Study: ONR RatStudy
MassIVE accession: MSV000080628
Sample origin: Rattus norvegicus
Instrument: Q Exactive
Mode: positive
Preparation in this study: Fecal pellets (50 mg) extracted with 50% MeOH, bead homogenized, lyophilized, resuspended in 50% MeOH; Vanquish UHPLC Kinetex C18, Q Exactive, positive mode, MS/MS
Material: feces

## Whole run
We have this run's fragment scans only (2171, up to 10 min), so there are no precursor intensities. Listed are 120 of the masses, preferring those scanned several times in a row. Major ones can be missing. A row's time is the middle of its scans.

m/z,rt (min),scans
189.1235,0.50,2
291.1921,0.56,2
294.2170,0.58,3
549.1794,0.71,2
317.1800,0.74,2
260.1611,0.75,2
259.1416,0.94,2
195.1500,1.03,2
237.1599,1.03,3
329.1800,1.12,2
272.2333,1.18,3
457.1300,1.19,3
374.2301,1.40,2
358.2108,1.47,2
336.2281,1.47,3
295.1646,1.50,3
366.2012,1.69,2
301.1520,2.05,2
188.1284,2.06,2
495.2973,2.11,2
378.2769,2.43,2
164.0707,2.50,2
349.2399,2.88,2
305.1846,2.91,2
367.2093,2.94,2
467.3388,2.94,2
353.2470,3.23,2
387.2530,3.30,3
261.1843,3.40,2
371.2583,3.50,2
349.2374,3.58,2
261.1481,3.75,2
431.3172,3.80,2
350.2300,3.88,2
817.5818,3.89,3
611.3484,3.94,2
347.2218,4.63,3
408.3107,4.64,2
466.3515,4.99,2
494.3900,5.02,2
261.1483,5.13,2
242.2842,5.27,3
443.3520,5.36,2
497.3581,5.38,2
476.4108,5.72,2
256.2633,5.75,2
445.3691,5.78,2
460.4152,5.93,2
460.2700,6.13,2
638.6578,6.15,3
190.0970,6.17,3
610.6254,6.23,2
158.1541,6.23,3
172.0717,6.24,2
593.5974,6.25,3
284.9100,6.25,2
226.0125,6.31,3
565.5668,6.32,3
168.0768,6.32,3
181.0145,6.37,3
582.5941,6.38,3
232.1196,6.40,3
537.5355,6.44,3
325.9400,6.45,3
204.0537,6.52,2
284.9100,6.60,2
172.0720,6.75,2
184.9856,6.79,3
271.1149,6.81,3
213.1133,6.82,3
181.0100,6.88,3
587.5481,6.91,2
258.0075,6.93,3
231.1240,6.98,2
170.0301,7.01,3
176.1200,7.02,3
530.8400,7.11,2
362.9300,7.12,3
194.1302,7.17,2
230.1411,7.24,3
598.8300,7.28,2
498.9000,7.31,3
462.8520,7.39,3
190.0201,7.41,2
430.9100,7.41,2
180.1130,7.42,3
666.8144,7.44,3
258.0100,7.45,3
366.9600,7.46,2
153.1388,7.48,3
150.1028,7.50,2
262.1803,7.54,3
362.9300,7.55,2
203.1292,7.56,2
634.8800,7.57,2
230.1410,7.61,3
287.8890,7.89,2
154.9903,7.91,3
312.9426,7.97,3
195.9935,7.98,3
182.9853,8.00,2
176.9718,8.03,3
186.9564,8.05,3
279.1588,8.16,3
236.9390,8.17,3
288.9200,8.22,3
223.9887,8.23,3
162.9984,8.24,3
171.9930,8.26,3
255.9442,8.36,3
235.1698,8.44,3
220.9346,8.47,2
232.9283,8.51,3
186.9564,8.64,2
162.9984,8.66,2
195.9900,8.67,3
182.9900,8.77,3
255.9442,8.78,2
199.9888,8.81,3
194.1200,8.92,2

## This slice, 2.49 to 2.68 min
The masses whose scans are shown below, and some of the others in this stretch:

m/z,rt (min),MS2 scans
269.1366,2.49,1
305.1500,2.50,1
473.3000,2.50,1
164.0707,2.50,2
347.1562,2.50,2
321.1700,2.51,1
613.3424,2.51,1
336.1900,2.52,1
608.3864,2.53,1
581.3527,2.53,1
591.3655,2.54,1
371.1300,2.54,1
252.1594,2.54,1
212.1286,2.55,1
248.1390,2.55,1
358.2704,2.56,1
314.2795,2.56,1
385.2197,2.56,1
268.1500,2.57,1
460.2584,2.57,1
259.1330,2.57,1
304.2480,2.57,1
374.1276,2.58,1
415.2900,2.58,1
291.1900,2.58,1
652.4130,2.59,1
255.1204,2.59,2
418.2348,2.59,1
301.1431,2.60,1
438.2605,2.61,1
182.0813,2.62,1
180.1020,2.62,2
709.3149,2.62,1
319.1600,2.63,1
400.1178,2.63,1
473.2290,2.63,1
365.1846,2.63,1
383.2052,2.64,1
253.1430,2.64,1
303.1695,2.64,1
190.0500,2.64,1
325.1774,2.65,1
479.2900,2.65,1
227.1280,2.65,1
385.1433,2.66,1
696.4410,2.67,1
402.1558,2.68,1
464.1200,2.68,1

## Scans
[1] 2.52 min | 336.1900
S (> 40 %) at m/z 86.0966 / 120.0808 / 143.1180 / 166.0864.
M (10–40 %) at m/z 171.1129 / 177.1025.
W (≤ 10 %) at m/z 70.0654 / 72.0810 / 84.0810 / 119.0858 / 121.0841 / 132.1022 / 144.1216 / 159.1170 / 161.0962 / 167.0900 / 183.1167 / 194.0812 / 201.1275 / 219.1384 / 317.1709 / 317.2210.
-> [M+H]+ of C17H25N3O4; a weak lead is Gly-Leu-Phe, CC(C)CC(NC(=O)CN)C(=O)NC(Cc1ccccc1)C(=O)O or something close to it. Estimated probability 0.51.
Assigned peaks:
- 70.0654 = C4H8N+
- 72.0810 = C4H10N+
- 84.0810 = C5H10N+
- 86.0966 = C5H12N+
- 119.0858 = C9H11+
- 120.0808 = C8H10N+
- 132.1022 = C6H14NO2+
- 143.1180 = C7H15N2O+
- 159.1170 = C12H15+
- 161.0962 = C11H13O+
- 166.0864 = C9H12NO2+
- 171.1129 = C8H15N2O2+
- 177.1025 = C10H13N2O+
- 183.1167 = C14H15+
- 194.0812 = C10H12NO3+
- 201.1275 = C14H17O+
- 219.1384 = C14H19O2+
Structure candidates for C17H25N3O4 [M+H]+, most likely first:
- Gly-Leu-Phe, CC(C)CC(NC(=O)CN)C(=O)NC(Cc1ccccc1)C(=O)O (0.29)
- Gly-Phe-Leu, CC(C)CC(NC(=O)C(Cc1ccccc1)NC(=O)CN)C(=O)O (0.05)
- Gly-Phe-Ile, CCC(C)C(NC(=O)C(Cc1ccccc1)NC(=O)CN)C(=O)O (0.05)
- Gly-Ile-Phe, CCC(C)C(NC(=O)CN)C(=O)NC(Cc1ccccc1)C(=O)O (0.05)
- not listed (0.56)

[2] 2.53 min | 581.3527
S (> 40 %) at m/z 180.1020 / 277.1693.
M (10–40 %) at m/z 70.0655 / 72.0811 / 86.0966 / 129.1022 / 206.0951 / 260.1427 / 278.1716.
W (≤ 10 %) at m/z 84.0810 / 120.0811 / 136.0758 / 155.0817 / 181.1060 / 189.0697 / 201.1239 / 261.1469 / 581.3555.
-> By mass alone: 120.0811 C8H10N+, 86.0966 C5H12N+, 84.0810 C5H10N+, 72.0811 C4H10N+, 70.0655 C4H8N+. No formula scored well. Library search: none.

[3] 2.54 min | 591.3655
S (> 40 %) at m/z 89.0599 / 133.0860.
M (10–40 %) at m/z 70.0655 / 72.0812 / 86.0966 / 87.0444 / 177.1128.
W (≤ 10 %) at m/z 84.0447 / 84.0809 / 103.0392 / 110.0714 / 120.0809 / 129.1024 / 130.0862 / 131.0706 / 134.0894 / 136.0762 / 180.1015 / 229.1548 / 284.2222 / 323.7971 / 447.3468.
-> By mass alone: 89.0599 C4H9O2+, 87.0444 C4H7O2+, 86.0966 C5H12N+, 84.0809 C5H10N+, 72.0812 C4H10N+, 70.0655 C4H8N+. Candidate ion formulas, none certain: C32H51N2O8+, score 0.12. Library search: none.

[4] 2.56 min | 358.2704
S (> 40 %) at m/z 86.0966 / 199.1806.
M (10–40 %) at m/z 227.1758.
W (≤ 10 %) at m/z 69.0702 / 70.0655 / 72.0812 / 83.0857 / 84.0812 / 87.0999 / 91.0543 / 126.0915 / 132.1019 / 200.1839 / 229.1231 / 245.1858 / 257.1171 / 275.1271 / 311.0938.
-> C18H36N3O4+; most likely C18H35N3O4 as [M+H]+. No structure assigned. Estimated probability 0.96.
Assigned peaks:
- 86.0966 = C5H12N+
- 91.0543 = C7H7+
- 126.0915 = C7H12NO+
- 199.1806 = C11H23N2O+
- 227.1758 = C12H23N2O2+
- 245.1858 = C12H25N2O3+
Structure candidates for C18H35N3O4 [M+H]+, most likely first:
- Leu-leu-leu, CC(C)CC(N)C(=O)NC(CC(C)C)C(=O)NC(CC(C)C)C(=O)O (0.15)
- Ile-Ile-Ile, CCC(C)C(N)C(=O)NC(C(=O)NC(C(=O)O)C(C)CC)C(C)CC (0.04)
- not listed (0.81)

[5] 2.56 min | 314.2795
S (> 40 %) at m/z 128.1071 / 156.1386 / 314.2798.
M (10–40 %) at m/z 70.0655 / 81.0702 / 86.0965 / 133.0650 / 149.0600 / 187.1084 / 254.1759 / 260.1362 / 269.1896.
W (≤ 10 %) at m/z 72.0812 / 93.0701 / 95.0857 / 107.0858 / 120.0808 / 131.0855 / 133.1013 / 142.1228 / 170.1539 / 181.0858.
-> C17H36N3O2+; most likely C17H35N3O2 as [M+H]+. No structure assigned. This scan alone may not settle the call. Estimated probability 0.85.
Assigned peaks:
- 70.0655 = C4H8N+
- 72.0812 = C4H10N+
- 81.0702 = C6H9+
- 86.0965 = C5H12N+
- 93.0701 = C7H9+
- 95.0857 = C7H11+
- 107.0858 = C8H11+
- 120.0808 = C8H10N+
- 128.1071 = C7H14NO+
- 131.0855 = C10H11+
- 133.0650 = C9H9O+
- 133.1013 = C10H13+
- 142.1228 = C8H16NO+
- 149.0600 = C9H9O2+
- 156.1386 = C9H18NO+
- 170.1539 = C10H20NO+
- 314.2798 = precursor

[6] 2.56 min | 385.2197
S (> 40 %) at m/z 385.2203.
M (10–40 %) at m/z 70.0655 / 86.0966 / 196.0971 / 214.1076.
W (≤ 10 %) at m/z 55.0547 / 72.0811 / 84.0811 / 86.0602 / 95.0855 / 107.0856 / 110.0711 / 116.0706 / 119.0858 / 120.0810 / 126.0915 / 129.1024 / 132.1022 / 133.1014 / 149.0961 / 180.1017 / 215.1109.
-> By mass alone: 133.1014 C10H13+, 132.1022 C6H14NO2+, 120.0810 C8H10N+, 119.0858 C9H11+, 116.0706 C5H10NO2+, 110.0711 C5H8N3+, 107.0856 C8H11+, 95.0855 C7H11+, 86.0966 C5H12N+, 86.0602 C4H8NO+, 84.0811 C5H10N+, 72.0811 C4H10N+, 70.0655 C4H8N+, 55.0547 C4H7+. Candidate ion formulas, none certain: C16H29N6O5+, score 0.10. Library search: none.

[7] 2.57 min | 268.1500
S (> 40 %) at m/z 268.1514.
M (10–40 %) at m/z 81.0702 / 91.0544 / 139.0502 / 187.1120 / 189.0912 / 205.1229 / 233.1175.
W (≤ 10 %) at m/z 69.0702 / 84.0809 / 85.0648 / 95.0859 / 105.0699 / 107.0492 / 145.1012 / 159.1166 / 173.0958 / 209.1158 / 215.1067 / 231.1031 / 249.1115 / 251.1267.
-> By mass alone: 95.0859 C7H11+, 81.0702 C6H9+, 69.0702 C5H9+. No formula scored well. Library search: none.

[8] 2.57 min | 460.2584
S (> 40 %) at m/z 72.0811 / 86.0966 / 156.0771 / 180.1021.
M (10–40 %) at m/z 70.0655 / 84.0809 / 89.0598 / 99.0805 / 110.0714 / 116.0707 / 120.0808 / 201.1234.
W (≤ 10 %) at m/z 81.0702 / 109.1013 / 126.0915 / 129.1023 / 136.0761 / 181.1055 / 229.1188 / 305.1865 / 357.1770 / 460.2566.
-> By mass alone: 136.0761 C8H10NO+, 120.0808 C8H10N+, 116.0707 C5H10NO2+, 109.1013 C8H13+, 89.0598 C4H9O2+, 86.0966 C5H12N+, 84.0809 C5H10N+, 81.0702 C6H9+, 72.0811 C4H10N+, 70.0655 C4H8N+. No formula scored well. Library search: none.

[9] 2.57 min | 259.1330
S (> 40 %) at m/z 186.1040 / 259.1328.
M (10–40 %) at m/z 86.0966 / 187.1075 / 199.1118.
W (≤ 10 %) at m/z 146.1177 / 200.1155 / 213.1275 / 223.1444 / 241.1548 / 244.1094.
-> Precursor loses C2H4O2 to 199.1118. By mass alone: 86.0966 C5H12N+. No formula scored well. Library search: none.

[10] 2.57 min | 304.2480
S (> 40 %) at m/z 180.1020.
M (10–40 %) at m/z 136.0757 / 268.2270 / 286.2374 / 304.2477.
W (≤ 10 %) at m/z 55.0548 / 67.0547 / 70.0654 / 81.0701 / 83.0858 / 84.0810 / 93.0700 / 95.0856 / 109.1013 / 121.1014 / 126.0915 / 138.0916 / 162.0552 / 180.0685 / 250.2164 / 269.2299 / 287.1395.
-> C16H34NO4+; most likely C16H33NO4 as [M+H]+. No structure assigned. Some main peaks are unassigned, so the spectrum may be mixed.

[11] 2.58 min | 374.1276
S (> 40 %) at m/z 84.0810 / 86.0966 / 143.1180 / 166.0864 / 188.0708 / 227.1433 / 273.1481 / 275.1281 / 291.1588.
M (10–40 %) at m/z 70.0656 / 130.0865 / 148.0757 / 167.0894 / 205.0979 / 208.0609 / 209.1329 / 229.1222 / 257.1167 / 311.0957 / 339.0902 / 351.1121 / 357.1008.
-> Precursor loses NH3 to 357.1008, H2O + NH3 to 339.0902. Candidate ion formulas, none certain: C16H22ClFN3O4+, score 0.70. Under C16H22ClFN3O4+: assigned ions: 357.1008 C16H19ClFN2O4+, 339.0902 C16H17ClFN2O3+, 311.0957 C15H17ClFN2O2+, 209.1329 C13H18FO+, 208.0609 C10H10NO4+, 166.0864 C9H12NO2+, 148.0757 C9H10NO+, 143.1180 C7H15N2O+, 130.0865 C6H12NO2+, 86.0966 C5H12N+, 84.0810 C5H10N+, 70.0656 C4H8N+. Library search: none.

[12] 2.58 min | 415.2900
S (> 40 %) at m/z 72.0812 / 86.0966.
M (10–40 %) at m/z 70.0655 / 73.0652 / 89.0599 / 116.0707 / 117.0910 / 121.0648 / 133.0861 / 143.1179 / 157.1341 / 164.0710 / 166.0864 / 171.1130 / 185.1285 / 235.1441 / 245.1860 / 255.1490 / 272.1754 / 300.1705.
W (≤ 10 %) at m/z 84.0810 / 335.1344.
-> C20H39N4O5+; most likely C20H38N4O5 as [M+H]+. No structure assigned. Estimated probability 0.89. Class: Polypeptides.
Assigned peaks:
- 70.0655 = C4H8N+
- 72.0812 = C4H10N+
- 73.0652 = C4H9O+
- 84.0810 = C5H10N+
- 86.0966 = C5H12N+
- 116.0707 = C5H10NO2+
- 117.0910 = C6H13O2+
- 121.0648 = C8H9O+
- 143.1179 = C7H15N2O+
- 157.1341 = C8H17N2O+
- 164.0710 = C9H10NO2+
- 166.0864 = C9H12NO2+
- 171.1130 = C8H15N2O2+
- 185.1285 = C9H17N2O2+
- 245.1860 = C12H25N2O3+

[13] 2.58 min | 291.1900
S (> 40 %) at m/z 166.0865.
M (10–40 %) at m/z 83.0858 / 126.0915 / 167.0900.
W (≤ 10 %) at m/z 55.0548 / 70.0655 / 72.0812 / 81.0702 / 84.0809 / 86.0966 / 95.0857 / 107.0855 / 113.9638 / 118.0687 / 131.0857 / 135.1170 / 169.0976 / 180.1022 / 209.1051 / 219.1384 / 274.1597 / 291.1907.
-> By mass alone: 86.0966 C5H12N+, 83.0858 C6H11+, 72.0812 C4H10N+, 55.0548 C4H7+. Candidate ion formulas, none certain: C13H27N2O5+, score 0.11. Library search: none.

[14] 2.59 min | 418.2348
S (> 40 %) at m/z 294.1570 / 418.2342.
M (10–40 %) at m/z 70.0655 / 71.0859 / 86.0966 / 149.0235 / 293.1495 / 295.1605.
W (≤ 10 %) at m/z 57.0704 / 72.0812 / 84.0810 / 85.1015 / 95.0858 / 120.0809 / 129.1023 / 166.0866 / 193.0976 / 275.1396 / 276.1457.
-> By mass alone: 86.0966 C5H12N+, 85.1015 C6H13+, 84.0810 C5H10N+, 72.0812 C4H10N+, 71.0859 C5H11+, 70.0655 C4H8N+, 57.0704 C4H9+. Candidate ion formulas, none certain: C22H32N3O5+, score 0.14. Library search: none.

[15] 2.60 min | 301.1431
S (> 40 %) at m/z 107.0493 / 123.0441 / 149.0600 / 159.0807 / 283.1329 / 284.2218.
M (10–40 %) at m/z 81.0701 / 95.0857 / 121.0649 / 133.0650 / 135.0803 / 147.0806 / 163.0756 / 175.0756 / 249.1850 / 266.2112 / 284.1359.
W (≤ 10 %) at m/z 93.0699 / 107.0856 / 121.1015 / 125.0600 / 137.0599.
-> Ion formula C18H21O4+; adduct and structure open. Estimated probability 1.00.
Assigned peaks:
- 81.0701 = C6H9+
- 93.0699 = C7H9+
- 95.0857 = C7H11+
- 107.0493 = C7H7O+
- 107.0856 = C8H11+
- 121.0649 = C8H9O+
- 121.1015 = C9H13+
- 123.0441 = C7H7O2+
- 125.0600 = C7H9O2+
- 133.0650 = C9H9O+
- 135.0803 = C9H11O+
- 137.0599 = C8H9O2+
- 147.0806 = C10H11O+
- 149.0600 = C9H9O2+
- 159.0807 = C11H11O+
- 163.0756 = C10H11O2+
- 175.0756 = C11H11O2+
- 283.1329 = C18H19O3+ (loss of H2O)

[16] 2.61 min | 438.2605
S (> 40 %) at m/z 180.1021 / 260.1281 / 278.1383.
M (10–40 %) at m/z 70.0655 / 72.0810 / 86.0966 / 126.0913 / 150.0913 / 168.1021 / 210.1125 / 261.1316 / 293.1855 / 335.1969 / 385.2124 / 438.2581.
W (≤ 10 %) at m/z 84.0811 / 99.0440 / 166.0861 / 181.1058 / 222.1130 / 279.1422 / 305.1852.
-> Best ion formula, uncertain: C22H36N3O6+. Estimated probability 0.70.
Assigned peaks:
- 70.0655 = C4H8N+
- 72.0810 = C4H10N+
- 84.0811 = C5H10N+
- 86.0966 = C5H12N+
- 99.0440 = C5H7O2+
- 126.0913 = C7H12NO+
- 150.0913 = C9H12NO+
- 166.0861 = C9H12NO2+
- 168.1021 = C9H14NO2+
- 180.1021 = C10H14NO2+
- 210.1125 = C11H16NO3+
- 222.1130 = C12H16NO3+
- 260.1281 = C15H18NO3+
- 278.1383 = C15H20NO4+
- 293.1855 = C16H25N2O3+
- 305.1852 = C17H25N2O3+
- 335.1969 = C18H27N2O4+
- 385.2124 = C22H29N2O4+ (loss of 2 H2O + NH3)
- 438.2581 = precursor

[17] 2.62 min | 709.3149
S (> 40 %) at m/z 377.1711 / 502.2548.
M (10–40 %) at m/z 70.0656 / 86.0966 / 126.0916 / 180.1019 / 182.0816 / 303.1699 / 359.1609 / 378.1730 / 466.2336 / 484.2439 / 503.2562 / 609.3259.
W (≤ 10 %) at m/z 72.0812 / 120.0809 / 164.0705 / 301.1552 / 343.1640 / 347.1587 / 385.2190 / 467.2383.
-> Best ion formula, uncertain: C33H46N6NaO10+. Another ion of the same compound would help confirm this. Estimated probability 0.67.
Assigned peaks:
- 70.0656 = C4H8N+
- 72.0812 = C4H10N+
- 86.0966 = C5H12N+
- 120.0809 = C8H10N+
- 126.0916 = C7H12NO+
- 164.0705 = C9H10NO2+
- 180.1019 = C10H14NO2+
- 182.0816 = C9H12NO3+

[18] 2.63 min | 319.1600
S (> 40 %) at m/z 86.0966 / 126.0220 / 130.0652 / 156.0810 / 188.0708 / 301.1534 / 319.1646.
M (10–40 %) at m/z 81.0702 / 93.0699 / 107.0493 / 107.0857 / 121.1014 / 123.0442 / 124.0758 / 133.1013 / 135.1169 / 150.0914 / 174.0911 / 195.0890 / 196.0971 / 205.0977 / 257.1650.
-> By mass alone: 156.0810 C11H10N+, 130.0652 C9H8N+, 107.0857 C8H11+, 93.0699 C7H9+, 86.0966 C5H12N+, 81.0702 C6H9+. No formula scored well. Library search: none.

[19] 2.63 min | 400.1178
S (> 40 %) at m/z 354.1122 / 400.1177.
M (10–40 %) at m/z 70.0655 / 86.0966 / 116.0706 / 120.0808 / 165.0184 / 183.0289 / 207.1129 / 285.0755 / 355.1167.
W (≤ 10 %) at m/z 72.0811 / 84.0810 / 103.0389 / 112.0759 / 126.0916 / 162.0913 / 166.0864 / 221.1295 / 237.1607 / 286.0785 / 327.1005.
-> Precursor loses CH2O2 to 354.1122. Candidate ion formulas, none certain: C16H22N3O7S+, score 0.79. Top candidate: [M+H]+ of C16H21N3O7S. Under C16H22N3O7S+: assigned product ions: 354.1122 C15H20N3O5S+, 327.1005 C14H19N2O5S+, 285.0755 C8H17N2O7S+, 237.1607 C13H21N2O2+, 221.1295 C12H17N2O2+, 207.1129 C11H15N2O2+, 183.0289 C8H7O5+, 166.0864 C9H12NO2+, 165.0184 C8H5O4+, 162.0913 C10H12NO+, 126.0916 C7H12NO+, 120.0808 C8H10N+, 116.0706 C5H10NO2+, 112.0759 C6H10NO+, 103.0389 C4H7O3+, 86.0966 C5H12N+, 84.0810 C5H10N+, 72.0811 C4H10N+, 70.0655 C4H8N+. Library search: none.

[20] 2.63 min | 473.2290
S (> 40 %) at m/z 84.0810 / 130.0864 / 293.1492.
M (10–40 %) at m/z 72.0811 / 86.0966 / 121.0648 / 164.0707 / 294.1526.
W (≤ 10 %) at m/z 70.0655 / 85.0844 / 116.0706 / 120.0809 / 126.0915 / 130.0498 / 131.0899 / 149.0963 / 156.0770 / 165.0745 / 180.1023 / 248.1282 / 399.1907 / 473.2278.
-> By mass alone: 86.0966 C5H12N+, 84.0810 C5H10N+, 72.0811 C4H10N+, 70.0655 C4H8N+. No formula scored well. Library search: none.

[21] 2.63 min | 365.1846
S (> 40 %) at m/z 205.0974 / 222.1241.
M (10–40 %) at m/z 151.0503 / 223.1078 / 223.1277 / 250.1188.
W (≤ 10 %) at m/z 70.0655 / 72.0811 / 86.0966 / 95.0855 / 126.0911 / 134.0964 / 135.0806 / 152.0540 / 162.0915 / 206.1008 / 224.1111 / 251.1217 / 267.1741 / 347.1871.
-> Best ion formula, uncertain: C17H25N4O5+. Estimated probability 0.70.
Assigned peaks:
- 72.0811 = C4H10N+
- 86.0966 = C5H12N+
- 134.0964 = C9H12N+
- 151.0503 = C7H7N2O2+
- 162.0915 = C10H12NO+
- 205.0974 = C11H13N2O2+
- 222.1241 = C11H16N3O2+
- 223.1078 = C11H15N2O3+
- 250.1188 = C12H16N3O3+

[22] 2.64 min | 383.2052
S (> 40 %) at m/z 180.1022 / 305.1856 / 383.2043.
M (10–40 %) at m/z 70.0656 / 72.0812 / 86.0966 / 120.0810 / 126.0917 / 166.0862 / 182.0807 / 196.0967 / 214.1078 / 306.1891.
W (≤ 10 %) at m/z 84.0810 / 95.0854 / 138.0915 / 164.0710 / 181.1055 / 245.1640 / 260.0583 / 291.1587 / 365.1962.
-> Precursor loses H2O to 365.1962. By mass alone: 126.0917 C7H12NO+, 120.0810 C8H10N+, 95.0854 C7H11+, 86.0966 C5H12N+, 84.0810 C5H10N+, 72.0812 C4H10N+, 70.0656 C4H8N+. Candidate ion formulas, none certain: C14H32N4O6P+, score 0.17. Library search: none.

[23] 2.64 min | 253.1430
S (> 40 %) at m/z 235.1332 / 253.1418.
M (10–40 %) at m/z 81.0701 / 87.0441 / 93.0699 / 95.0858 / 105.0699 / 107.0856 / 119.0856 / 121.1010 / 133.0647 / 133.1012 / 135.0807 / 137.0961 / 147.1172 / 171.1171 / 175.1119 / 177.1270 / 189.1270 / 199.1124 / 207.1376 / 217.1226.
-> Precursor loses H2O to 235.1332, 2 H2O to 217.1226, CH2O2 to 207.1376, CH2O2 + H2O to 189.1270. By mass alone: 147.1172 C11H15+, 133.1012 C10H13+, 121.1010 C9H13+, 119.0856 C9H11+, 107.0856 C8H11+, 105.0699 C8H9+, 95.0858 C7H11+, 93.0699 C7H9+, 87.0441 C4H7O2+, 81.0701 C6H9+. No formula scored well. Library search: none.

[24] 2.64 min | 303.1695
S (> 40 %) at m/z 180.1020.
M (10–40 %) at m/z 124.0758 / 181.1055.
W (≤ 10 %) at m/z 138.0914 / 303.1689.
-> Best ion formula, uncertain: C17H23N2O3+. Estimated probability 0.53.
Assigned peaks:
- 124.0758 = C7H10NO+
- 180.1020 = C10H14NO2+
- 303.1689 = precursor

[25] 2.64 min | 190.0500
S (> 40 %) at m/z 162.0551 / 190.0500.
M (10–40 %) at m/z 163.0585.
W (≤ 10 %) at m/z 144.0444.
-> Tentatively Kynurenic acid, O=C(O)c1cc(=O)c2ccccc2[nH]1 (C10H7NO3, [M+H]+). Estimated probability 0.65.
Assigned peaks:
- 162.0551 = C9H8NO2+ (loss of CO)
- 190.0500 = precursor
Structure candidates for C10H7NO3 [M+H]+, most likely first:
- Kynurenic acid, O=C(O)c1cc(=O)c2ccccc2[nH]1 (0.65)
- 8-hydroxy-2-quinolinecarboxylic acid, O=C(O)c1ccc2cccc(O)c2n1 (0.05)
- not listed (0.30)

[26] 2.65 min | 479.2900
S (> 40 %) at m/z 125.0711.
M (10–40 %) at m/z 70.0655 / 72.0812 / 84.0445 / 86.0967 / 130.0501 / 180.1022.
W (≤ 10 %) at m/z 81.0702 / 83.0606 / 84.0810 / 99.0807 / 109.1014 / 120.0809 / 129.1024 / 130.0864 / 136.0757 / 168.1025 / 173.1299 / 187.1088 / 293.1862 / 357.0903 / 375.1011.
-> By mass alone: 130.0501 C5H8NO3+, 120.0809 C8H10N+, 109.1014 C8H13+, 86.0967 C5H12N+, 84.0810 C5H10N+, 84.0445 C4H6NO+, 83.0606 C4H7N2+, 81.0702 C6H9+, 72.0812 C4H10N+, 70.0655 C4H8N+. Candidate ion formulas, none certain: C29H39N2O4+, score 0.23. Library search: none.

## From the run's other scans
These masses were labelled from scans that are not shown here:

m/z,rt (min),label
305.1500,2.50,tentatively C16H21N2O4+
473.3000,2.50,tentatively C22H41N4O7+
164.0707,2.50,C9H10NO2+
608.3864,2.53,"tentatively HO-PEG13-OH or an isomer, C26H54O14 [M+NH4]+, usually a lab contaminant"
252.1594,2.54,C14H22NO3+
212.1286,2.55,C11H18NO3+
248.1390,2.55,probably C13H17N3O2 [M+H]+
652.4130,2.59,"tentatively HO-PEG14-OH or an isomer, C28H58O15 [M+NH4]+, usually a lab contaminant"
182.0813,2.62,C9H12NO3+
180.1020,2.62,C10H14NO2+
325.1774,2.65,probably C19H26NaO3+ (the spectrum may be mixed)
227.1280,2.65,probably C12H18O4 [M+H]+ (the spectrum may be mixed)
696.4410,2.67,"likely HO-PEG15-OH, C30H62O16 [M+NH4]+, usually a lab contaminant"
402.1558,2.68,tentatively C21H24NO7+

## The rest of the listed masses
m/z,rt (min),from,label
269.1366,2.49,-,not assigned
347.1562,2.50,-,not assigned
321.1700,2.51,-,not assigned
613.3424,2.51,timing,"probably [M+Na]+ of the molecule that gives 608.3864 (tentatively HO-PEG13-OH or an isomer), usually a lab contaminant"
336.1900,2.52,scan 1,"tentatively Gly-Leu-Phe or an isomer, C17H25N3O4 [M+H]+"
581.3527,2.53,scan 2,not assigned
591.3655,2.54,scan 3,not assigned
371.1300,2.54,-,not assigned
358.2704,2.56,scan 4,probably C18H35N3O4 [M+H]+
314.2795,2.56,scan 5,probably C17H35N3O2 [M+H]+
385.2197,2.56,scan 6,not assigned
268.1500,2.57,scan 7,not assigned
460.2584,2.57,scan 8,not assigned
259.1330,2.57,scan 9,not assigned
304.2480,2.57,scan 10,probably C16H33NO4 [M+H]+ (the spectrum may be mixed)
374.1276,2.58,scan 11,not assigned
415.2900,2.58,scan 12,probably C20H38N4O5 [M+H]+
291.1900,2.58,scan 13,not assigned
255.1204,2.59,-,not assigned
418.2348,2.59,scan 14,not assigned
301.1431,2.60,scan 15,C18H21O4+
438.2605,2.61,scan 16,tentatively C22H36N3O6+
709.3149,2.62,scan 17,tentatively C33H46N6NaO10+
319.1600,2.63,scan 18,not assigned
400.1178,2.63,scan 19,not assigned
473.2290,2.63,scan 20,not assigned
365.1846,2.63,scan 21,tentatively C17H25N4O5+
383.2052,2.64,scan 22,not assigned
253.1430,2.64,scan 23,not assigned
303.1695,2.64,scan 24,tentatively C17H23N2O3+
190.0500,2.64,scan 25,"tentatively Kynurenic acid, C10H7NO3 [M+H]+"
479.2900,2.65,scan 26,not assigned
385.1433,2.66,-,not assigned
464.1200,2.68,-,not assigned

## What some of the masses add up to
- At 2.53 min, 2 masses probably come from one molecule, tentatively HO-PEG13-OH or an isomer (C26H54O14), usually a lab contaminant: 608.3864 [M+NH4]+ and 613.3424 [M+Na]+.